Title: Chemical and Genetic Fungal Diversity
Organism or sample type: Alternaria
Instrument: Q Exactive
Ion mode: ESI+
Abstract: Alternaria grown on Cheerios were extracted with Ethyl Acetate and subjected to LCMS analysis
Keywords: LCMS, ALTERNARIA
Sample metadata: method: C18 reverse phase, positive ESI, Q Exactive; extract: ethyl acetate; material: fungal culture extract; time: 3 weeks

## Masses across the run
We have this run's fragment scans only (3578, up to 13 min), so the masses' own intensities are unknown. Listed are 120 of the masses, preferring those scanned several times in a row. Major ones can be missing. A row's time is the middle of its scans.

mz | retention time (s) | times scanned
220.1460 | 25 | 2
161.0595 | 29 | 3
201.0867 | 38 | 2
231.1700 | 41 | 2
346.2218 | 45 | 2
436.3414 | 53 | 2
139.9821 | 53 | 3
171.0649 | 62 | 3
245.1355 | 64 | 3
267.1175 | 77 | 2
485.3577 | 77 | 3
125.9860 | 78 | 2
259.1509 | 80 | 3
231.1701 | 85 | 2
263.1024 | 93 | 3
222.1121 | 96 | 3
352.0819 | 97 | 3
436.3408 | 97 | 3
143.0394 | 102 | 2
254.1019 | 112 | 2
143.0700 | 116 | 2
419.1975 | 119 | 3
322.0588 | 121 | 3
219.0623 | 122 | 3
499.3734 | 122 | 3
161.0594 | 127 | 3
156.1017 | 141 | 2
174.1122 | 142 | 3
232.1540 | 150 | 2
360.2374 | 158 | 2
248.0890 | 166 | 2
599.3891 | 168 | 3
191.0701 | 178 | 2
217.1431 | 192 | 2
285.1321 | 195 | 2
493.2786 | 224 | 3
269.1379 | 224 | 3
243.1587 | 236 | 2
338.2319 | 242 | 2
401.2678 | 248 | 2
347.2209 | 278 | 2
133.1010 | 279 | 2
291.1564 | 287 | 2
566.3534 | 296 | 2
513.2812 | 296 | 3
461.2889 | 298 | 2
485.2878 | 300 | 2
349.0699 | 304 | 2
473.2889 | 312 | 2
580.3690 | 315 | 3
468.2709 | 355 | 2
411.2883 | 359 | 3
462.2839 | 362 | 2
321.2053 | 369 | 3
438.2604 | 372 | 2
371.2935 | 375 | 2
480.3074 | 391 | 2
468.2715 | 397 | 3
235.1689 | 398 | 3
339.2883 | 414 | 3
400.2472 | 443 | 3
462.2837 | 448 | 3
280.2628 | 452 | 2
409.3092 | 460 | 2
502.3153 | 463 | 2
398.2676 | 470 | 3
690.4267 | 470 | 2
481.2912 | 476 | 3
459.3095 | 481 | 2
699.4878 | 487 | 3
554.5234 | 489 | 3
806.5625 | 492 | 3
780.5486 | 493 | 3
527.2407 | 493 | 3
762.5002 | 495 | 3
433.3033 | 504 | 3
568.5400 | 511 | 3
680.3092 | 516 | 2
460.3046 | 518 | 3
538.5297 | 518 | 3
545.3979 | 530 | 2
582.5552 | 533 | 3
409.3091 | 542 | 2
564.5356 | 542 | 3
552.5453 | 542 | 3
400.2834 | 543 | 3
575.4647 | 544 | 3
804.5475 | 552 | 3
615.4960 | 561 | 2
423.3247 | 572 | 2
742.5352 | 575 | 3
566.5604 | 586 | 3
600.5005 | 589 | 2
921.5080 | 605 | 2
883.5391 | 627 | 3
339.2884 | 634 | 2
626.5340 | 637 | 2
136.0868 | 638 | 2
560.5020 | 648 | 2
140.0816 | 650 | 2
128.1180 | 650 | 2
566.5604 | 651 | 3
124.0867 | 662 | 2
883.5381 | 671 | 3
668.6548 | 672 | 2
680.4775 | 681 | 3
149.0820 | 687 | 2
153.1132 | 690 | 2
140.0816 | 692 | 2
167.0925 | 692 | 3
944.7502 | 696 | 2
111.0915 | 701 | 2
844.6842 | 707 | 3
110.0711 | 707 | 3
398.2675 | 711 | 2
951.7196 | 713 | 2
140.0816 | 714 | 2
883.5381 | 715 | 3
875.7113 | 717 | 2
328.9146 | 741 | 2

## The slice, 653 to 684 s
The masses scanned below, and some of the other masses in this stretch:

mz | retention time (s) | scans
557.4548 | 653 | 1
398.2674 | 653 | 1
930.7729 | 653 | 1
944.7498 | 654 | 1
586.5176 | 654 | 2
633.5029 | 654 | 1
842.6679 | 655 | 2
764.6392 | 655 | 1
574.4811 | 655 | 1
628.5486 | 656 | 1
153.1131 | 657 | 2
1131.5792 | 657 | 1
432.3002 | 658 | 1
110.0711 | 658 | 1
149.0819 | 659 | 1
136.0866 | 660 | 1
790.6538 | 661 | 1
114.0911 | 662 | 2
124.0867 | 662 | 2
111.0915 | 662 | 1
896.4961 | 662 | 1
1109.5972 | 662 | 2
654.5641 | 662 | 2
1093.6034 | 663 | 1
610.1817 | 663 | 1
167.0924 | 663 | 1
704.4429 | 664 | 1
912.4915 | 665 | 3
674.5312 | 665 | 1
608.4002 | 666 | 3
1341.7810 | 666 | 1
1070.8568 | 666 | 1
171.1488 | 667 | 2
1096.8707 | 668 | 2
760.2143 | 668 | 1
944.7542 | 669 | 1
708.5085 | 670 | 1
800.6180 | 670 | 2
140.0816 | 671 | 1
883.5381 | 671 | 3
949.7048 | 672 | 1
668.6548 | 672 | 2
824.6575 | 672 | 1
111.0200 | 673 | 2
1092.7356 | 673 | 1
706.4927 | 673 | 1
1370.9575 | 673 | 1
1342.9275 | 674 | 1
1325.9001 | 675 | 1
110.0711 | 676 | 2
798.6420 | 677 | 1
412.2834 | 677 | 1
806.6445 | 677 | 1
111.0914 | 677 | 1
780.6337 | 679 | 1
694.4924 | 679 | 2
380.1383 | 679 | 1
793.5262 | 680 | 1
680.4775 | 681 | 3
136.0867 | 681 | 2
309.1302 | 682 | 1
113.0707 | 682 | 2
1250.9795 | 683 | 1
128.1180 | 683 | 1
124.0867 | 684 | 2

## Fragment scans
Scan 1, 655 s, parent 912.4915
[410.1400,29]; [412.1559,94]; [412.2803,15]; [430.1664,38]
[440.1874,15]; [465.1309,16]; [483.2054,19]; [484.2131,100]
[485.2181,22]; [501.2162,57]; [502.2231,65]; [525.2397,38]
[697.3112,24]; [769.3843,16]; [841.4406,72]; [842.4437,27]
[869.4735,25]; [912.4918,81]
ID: Not annotated.

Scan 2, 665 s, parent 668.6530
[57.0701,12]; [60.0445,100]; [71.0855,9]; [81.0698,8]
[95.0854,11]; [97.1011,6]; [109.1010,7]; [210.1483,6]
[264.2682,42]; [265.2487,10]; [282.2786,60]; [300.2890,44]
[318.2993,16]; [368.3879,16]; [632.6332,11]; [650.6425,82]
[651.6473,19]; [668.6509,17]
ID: Probably Cer 42:0;O3, C42H85NO4, as [M+H]+.
Peak formulas, by exact mass: 668.6509 = C42H86NO4+ precursor; 650.6425 = C42H84NO3+ (H2O lost); 632.6332 = C42H82NO2+ (2 H2O lost); 368.3879 = C24H50NO+; 318.2993 = C18H40NO3+; 300.2890 = C18H38NO2+; 282.2786 = C18H36NO+; 264.2682 = C18H34N+; 210.1483 = C12H20NO2+; 109.1010 = C8H13+; 97.1011 = C7H13+; 95.0854 = C7H11+; 81.0698 = C6H9+; 71.0855 = C5H11+; 60.0445 = C2H6NO+; 57.0701 = C4H9+

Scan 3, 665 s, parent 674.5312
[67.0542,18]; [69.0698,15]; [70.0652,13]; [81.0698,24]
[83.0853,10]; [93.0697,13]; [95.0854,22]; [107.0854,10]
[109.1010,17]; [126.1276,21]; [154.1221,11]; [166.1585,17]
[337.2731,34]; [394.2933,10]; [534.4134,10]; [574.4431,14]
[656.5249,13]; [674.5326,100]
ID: Low-mass fragments fit 166.1585 C11H20N+, 154.1221 C9H16NO+, 126.1276 C8H16N+, 109.1010 C8H13+, 107.0854 C8H11+, 95.0854 C7H11+, 93.0697 C7H9+, 83.0853 C6H11+, 81.0698 C6H9+, 70.0652 C4H8N+, 69.0698 C5H9+, 67.0542 C5H7+. Commonly read as 70.0652 (proline immonium), though other structures fit. Candidate ion formulas, none certain: C41H72NO6+, score 0.21.

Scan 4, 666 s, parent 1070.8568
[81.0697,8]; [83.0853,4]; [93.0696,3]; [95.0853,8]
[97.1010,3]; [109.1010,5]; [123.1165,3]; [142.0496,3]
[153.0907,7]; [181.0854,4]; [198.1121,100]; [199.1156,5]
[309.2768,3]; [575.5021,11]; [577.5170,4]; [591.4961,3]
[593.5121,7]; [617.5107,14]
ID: Low-mass fragments fit 95.0853 C7H11+, 81.0697 C6H9+.

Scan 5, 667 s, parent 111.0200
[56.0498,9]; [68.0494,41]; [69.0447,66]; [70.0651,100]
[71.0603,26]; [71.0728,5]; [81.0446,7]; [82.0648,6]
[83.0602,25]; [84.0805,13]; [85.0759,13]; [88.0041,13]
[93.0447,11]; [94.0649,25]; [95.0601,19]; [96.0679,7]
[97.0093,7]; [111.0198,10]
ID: Unknown.

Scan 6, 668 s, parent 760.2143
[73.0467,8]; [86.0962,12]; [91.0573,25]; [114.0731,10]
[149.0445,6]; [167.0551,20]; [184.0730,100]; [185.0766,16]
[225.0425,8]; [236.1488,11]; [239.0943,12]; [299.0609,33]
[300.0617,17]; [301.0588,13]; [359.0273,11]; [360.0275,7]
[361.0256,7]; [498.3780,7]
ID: Low-mass fragments fit 149.0445 C5H9O5+, 86.0962 C5H12N+.

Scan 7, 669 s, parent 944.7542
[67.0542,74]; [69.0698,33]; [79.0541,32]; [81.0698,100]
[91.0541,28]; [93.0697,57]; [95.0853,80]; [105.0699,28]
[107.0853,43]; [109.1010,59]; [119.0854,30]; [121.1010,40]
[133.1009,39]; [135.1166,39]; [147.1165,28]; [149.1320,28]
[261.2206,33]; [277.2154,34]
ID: Low-mass fragments fit 149.1320 C11H17+, 147.1165 C11H15+, 135.1166 C10H15+, 133.1009 C10H13+, 119.0854 C9H11+, 109.1010 C8H13+, 107.0853 C8H11+, 105.0699 C8H9+, 95.0853 C7H11+, 93.0697 C7H9+, 91.0541 C7H7+, 81.0698 C6H9+, 79.0541 C6H7+, 69.0698 C5H9+, 67.0542 C5H7+. Commonly read as 91.0541 (benzyl or tropylium), though other structures fit.

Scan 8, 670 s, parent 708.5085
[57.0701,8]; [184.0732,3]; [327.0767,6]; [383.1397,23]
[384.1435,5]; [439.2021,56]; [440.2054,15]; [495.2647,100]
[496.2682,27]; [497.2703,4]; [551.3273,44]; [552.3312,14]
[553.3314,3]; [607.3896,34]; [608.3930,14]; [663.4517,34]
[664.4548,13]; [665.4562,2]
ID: Neutral losses: C2H7N to 663.4517. Low-mass fragments fit 57.0701 C4H9+. Candidate ion formulas, none certain: C46H66N3O3+, score 0.11.

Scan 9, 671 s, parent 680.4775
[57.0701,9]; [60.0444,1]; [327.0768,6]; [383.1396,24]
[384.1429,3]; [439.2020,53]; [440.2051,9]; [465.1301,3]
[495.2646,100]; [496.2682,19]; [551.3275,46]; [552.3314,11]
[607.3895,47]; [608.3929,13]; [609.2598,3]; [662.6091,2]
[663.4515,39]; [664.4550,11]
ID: [M+NH4]+ of C42H63O4P, probably Tris(2,4-di-tert-butylphenyl)phosphate, CC(C)(C)c1ccc(OP(=O)(Oc2ccc(C(C)(C)C)cc2C(C)(C)C)Oc2ccc(C(C)(C)C)cc2C(C)(C)C)c(C(C)(C)C)c1. Likely class: Organic phosphoric acids and derivatives.
Structure candidates for C42H63O4P [M+NH4]+, most likely first: 0.86 Tris(2,4-di-tert-butylphenyl)phosphate, CC(C)(C)c1ccc(OP(=O)(Oc2ccc(C(C)(C)C)cc2C(C)(C)C)Oc2ccc(C(C)(C)C)cc2C(C)(C)C)c(C(C)(C)C)c1; 0.14 something else
Peak formulas, by exact mass: 663.4515 = C42H64O4P+ (NH3 lost); 607.3895 = C38H56O4P+ (C4H11N lost); 551.3275 = C34H48O4P+; 495.2646 = C30H40O4P+; 439.2020 = C26H32O4P+; 383.1396 = C22H24O4P+; 327.0768 = C18H16O4P+; 57.0701 = C4H9+ from *C(C)(C)C

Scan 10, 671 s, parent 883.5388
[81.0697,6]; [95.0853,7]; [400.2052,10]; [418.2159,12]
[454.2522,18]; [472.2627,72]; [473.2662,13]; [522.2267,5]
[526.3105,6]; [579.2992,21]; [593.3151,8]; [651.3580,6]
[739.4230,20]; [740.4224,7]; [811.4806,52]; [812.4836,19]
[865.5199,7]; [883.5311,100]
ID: Low-mass fragments fit 95.0853 C7H11+, 81.0697 C6H9+.

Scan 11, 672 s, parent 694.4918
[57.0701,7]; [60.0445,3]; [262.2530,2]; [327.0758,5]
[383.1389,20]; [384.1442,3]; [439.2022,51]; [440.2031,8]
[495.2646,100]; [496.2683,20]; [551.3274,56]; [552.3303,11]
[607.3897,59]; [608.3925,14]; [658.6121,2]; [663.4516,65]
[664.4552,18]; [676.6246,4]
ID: Neutral losses: CH5N to 663.4516. Low-mass fragments fit 57.0701 C4H9+.

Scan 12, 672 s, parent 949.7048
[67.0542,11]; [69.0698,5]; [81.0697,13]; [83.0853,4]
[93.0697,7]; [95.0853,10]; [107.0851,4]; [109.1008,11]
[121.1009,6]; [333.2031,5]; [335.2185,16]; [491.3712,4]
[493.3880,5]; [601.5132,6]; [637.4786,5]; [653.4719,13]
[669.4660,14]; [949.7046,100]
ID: Low-mass fragments fit 109.1008 C8H13+, 107.0851 C8H11+, 95.0853 C7H11+, 93.0697 C7H9+, 83.0853 C6H11+, 81.0697 C6H9+, 69.0698 C5H9+, 67.0542 C5H7+.

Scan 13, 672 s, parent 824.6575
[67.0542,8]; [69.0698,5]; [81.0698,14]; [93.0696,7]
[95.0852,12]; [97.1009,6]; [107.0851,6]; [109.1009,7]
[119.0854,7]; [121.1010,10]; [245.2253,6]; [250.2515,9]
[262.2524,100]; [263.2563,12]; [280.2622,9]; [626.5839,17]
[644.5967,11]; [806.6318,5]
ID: Tentatively the lipid HexCer 42:3;O3 (C48H89NO9, [M+H]+).
Peak formulas, by exact mass: 644.5967 = C42H78NO3+; 280.2622 = C18H34NO+; 262.2524 = C18H32N+; 250.2515 = C17H32N+; 245.2253 = C18H29+; 119.0854 = C9H11+; 109.1009 = C8H13+; 107.0851 = C8H11+; 97.1009 = C7H13+; 95.0852 = C7H11+; 93.0696 = C7H9+; 81.0698 = C6H9+; 69.0698 = C5H9+; 67.0542 = C5H7+

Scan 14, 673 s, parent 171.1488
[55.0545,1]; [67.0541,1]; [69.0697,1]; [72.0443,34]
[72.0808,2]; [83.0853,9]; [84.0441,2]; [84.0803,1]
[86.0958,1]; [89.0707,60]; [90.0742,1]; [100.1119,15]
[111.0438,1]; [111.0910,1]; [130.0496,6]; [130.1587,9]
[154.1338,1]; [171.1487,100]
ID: [M+H]+ of C9H18N2O; best candidate, uncertain: 3-Cyclohexyl-1,1-dimethylurea, CN(C)C(=O)NC1CCCCC1.
Structure candidates for C9H18N2O [M+H]+, most likely first: 0.52 3-Cyclohexyl-1,1-dimethylurea, CN(C)C(=O)NC1CCCCC1; 0.48 something else
Peak formulas, by exact mass: 171.1487 = C9H19N2O+ precursor; 100.1119 = C6H14N+ (C3H5NO lost); 89.0707 = C3H9N2O+ (C6H10 lost); 83.0853 = C6H11+ (C3H8N2O lost); 72.0443 = C3H6NO+ (C6H13N lost)

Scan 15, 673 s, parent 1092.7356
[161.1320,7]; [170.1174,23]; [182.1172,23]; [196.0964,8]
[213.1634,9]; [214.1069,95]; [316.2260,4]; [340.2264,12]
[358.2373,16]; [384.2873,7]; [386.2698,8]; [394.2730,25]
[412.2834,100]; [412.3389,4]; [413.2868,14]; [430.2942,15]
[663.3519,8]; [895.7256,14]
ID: Low-mass fragments fit 170.1174 C9H16NO2+, 161.1320 C12H17+.

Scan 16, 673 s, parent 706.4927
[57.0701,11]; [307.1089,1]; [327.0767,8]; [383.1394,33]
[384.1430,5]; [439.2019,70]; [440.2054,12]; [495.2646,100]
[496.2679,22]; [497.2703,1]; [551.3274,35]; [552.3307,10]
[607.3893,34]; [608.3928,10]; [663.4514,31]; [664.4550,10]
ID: Low-mass fragments fit 57.0701 C4H9+. Candidate ion formulas, none certain: C46H64N3O3+, score 0.31.

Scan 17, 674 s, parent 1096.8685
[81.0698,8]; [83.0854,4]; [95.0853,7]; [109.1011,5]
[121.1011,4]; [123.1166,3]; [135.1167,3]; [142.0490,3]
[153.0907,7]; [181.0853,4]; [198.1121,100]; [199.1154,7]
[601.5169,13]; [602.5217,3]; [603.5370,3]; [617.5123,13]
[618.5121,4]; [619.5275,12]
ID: Low-mass fragments fit 109.1011 C8H13+, 95.0853 C7H11+, 81.0698 C6H9+.

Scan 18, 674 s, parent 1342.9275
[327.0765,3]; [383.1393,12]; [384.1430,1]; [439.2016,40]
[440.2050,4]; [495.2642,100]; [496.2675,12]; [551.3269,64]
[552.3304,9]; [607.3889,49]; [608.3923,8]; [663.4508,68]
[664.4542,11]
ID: Tentative composition C84H130NO8P2+. This ion alone may not settle the call. Some main peaks are unassigned, so the spectrum may be mixed.

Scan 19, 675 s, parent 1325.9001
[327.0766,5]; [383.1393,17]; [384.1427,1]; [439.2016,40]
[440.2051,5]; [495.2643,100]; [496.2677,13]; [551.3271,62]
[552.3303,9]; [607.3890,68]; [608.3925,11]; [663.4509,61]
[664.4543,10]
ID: Tentative composition C84H127O8P2+. This ion alone may not settle the call. Some main peaks are unassigned, so the spectrum may be mixed.

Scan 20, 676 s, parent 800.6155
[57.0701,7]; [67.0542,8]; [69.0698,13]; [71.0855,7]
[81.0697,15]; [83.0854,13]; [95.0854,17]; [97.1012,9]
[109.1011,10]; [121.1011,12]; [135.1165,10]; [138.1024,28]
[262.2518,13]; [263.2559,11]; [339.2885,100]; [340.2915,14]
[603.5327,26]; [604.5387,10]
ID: Low-mass fragments fit 138.1024 C7H12N3+, 135.1165 C10H15+, 109.1011 C8H13+, 97.1012 C7H13+, 95.0854 C7H11+, 83.0854 C6H11+, 81.0697 C6H9+, 71.0855 C5H11+, 69.0698 C5H9+, 67.0542 C5H7+, 57.0701 C4H9+.

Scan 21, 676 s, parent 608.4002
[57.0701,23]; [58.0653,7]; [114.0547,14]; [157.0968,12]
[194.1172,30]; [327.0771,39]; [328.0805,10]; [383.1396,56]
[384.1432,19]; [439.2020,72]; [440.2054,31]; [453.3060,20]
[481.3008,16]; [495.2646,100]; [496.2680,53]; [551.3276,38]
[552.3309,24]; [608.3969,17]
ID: The ion is C31H54N5O7+. A better scan would help confirm this.

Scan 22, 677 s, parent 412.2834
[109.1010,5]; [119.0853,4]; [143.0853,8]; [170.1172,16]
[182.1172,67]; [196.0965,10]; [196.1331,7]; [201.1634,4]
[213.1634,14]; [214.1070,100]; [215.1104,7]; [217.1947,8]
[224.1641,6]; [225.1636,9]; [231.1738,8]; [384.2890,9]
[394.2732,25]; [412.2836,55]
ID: The ion is C26H38NO3+. Likely class: Prenol lipids.
Peak formulas, by exact mass: 412.2836 = C26H38NO3+ precursor; 394.2732 = C26H36NO2+ (H2O lost); 384.2890 = C25H38NO2+ (CO lost); 231.1738 = C16H23O+; 225.1636 = C17H21+; 224.1641 = C13H22NO2+; 217.1947 = C16H25+; 213.1634 = C16H21+; 201.1634 = C15H21+; 196.1331 = C11H18NO2+; 196.0965 = C10H14NO3+; 182.1172 = C10H16NO2+; 170.1172 = C9H16NO2+; 143.0853 = C11H11+; 119.0853 = C9H11+; 109.1010 = C8H13+

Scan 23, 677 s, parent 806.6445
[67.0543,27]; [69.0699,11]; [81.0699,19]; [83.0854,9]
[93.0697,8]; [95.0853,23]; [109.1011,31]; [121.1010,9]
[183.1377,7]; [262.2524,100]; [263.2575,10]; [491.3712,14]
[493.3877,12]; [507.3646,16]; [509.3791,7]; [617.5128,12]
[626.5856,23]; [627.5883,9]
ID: Low-mass fragments fit 109.1011 C8H13+, 95.0853 C7H11+, 93.0697 C7H9+, 83.0854 C6H11+, 81.0699 C6H9+, 69.0699 C5H9+, 67.0543 C5H7+.

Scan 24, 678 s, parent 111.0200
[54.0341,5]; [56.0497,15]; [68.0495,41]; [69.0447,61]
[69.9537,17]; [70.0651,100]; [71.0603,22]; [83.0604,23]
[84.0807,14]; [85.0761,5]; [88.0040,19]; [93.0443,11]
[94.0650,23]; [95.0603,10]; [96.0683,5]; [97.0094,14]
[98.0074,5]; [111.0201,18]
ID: No confident match or formula.

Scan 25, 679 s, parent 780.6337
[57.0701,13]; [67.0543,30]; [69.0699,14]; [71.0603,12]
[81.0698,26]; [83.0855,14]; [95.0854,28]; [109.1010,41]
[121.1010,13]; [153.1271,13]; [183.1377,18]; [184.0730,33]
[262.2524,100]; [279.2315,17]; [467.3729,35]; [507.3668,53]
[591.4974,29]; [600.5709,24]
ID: Neutral losses: C6H12O6 to 600.5709. Low-mass fragments fit 153.1271 C10H17O+, 109.1010 C8H13+, 95.0854 C7H11+, 83.0855 C6H11+, 81.0698 C6H9+, 71.0603 C3H7N2+, 69.0699 C5H9+, 67.0543 C5H7+, 57.0701 C4H9+.

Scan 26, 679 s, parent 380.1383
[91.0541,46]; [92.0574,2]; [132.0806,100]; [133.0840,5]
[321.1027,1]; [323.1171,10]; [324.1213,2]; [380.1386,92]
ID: [M+H]+ of C24H17N3O2, probably Benzomalvin B, CN1C(=O)c2ccccc2-n2c(nc3ccccc3c2=O)C1=Cc1ccccc1. Likely class: Pyrimidodiazepines.
Structure candidates for C24H17N3O2 [M+H]+, most likely first: 0.73 Benzomalvin B, CN1C(=O)c2ccccc2-n2c(nc3ccccc3c2=O)C1=Cc1ccccc1; 0.27 something else
Peak formulas, by exact mass: 380.1386 = C24H18N3O2+ precursor; 323.1171 = C22H15N2O+ (C2H3NO lost); 132.0806 = C9H10N+; 91.0541 = C7H7+ benzyl/tropylium

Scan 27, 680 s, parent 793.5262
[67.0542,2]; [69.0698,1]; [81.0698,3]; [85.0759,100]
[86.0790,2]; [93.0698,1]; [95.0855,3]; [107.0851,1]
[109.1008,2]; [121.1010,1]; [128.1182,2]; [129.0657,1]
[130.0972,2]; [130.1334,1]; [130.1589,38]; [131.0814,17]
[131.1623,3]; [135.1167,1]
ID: Low-mass fragments fit 131.0814 C5H11N2O2+, 130.1589 C8H20N+, 85.0759 C4H9N2+.

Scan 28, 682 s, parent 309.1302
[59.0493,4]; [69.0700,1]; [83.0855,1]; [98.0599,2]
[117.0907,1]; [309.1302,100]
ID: Ion C14H22NaO6+, likely [M+Na]+ of C14H22O6; structure open. A better scan would help confirm this.
Peak formulas, by exact mass: 309.1302 = C14H22NaO6+ precursor; 117.0907 = C6H13O2+; 83.0855 = C6H11+; 69.0700 = C5H9+; 59.0493 = C3H7O+

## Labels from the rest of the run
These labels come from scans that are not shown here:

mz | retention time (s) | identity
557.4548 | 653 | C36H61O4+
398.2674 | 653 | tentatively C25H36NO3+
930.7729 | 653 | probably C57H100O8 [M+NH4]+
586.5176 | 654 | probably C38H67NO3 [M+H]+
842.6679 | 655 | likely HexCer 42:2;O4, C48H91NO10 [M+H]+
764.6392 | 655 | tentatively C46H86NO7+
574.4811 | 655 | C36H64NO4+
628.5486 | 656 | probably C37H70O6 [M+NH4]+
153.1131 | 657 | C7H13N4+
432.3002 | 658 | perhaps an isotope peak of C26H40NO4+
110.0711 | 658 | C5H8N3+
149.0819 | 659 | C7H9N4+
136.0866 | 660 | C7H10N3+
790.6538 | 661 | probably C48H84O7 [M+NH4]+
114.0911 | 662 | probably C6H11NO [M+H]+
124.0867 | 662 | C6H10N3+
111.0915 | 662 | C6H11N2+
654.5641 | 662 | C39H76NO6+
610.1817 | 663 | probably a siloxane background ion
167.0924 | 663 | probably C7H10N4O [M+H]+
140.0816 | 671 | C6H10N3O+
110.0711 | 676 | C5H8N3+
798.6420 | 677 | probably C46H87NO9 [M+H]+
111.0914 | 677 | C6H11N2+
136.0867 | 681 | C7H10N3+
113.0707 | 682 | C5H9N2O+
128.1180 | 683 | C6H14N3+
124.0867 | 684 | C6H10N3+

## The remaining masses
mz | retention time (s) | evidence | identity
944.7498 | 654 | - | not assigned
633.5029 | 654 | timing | probably [M+Na]+ of the molecule that gives 628.5486 (C37H70O6)
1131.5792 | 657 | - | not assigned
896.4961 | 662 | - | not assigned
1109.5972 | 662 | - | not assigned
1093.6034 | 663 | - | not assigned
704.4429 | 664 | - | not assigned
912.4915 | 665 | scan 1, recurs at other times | not assigned (perhaps background, or a peak's tail)
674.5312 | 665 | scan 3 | not assigned
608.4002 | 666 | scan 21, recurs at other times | probably C31H54N5O7+ (perhaps background, or a peak's tail)
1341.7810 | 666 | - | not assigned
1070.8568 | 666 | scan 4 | not assigned
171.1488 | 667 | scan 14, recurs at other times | tentatively 3-Cyclohexyl-1,1-dimethylurea, C9H18N2O [M+H]+ (perhaps background, or a peak's tail)
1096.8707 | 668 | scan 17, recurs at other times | not assigned (perhaps background, or a peak's tail)
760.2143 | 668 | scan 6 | not assigned
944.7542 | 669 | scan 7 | not assigned
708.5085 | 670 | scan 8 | not assigned
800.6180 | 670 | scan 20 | not assigned
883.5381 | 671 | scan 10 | not assigned
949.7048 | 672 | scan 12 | not assigned
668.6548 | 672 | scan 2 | likely Cer 42:0;O3, C42H85NO4 [M+H]+
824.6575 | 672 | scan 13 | tentatively HexCer 42:3;O3, C48H89NO9 [M+H]+
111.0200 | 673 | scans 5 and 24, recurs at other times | not assigned (perhaps background, or a peak's tail)
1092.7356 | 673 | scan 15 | not assigned
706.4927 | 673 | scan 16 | not assigned
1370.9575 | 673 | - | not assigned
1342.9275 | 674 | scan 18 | tentatively C84H130NO8P2+ (the spectrum may be mixed)
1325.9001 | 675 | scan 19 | tentatively C84H127O8P2+ (the spectrum may be mixed)
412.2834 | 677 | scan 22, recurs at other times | C26H38NO3+ (perhaps background, or a peak's tail)
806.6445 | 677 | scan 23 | not assigned
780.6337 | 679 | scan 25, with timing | probably [M+H-H2O]+ of the molecule that gives 798.6420 (C46H87NO9)
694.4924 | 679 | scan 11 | not assigned
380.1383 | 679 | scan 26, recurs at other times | likely Benzomalvin B, C24H17N3O2 [M+H]+ (perhaps background, or a peak's tail)
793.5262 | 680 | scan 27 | not assigned
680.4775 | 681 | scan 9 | likely Tris(2,4-di-tert-butylphenyl)phosphate, C42H63O4P [M+NH4]+, usually a lab contaminant
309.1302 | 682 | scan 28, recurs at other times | probably C14H22O6 [M+Na]+ (perhaps background, or a peak's tail)
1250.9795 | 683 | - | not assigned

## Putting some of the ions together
- At 656 s, 2 masses probably come from one molecule, C37H70O6: 628.5486 [M+NH4]+ and 633.5029 [M+Na]+.
- At 677 s, 2 masses probably come from one molecule, C46H87NO9: 798.6420 [M+H]+ and 780.6337 [M+H-H2O]+.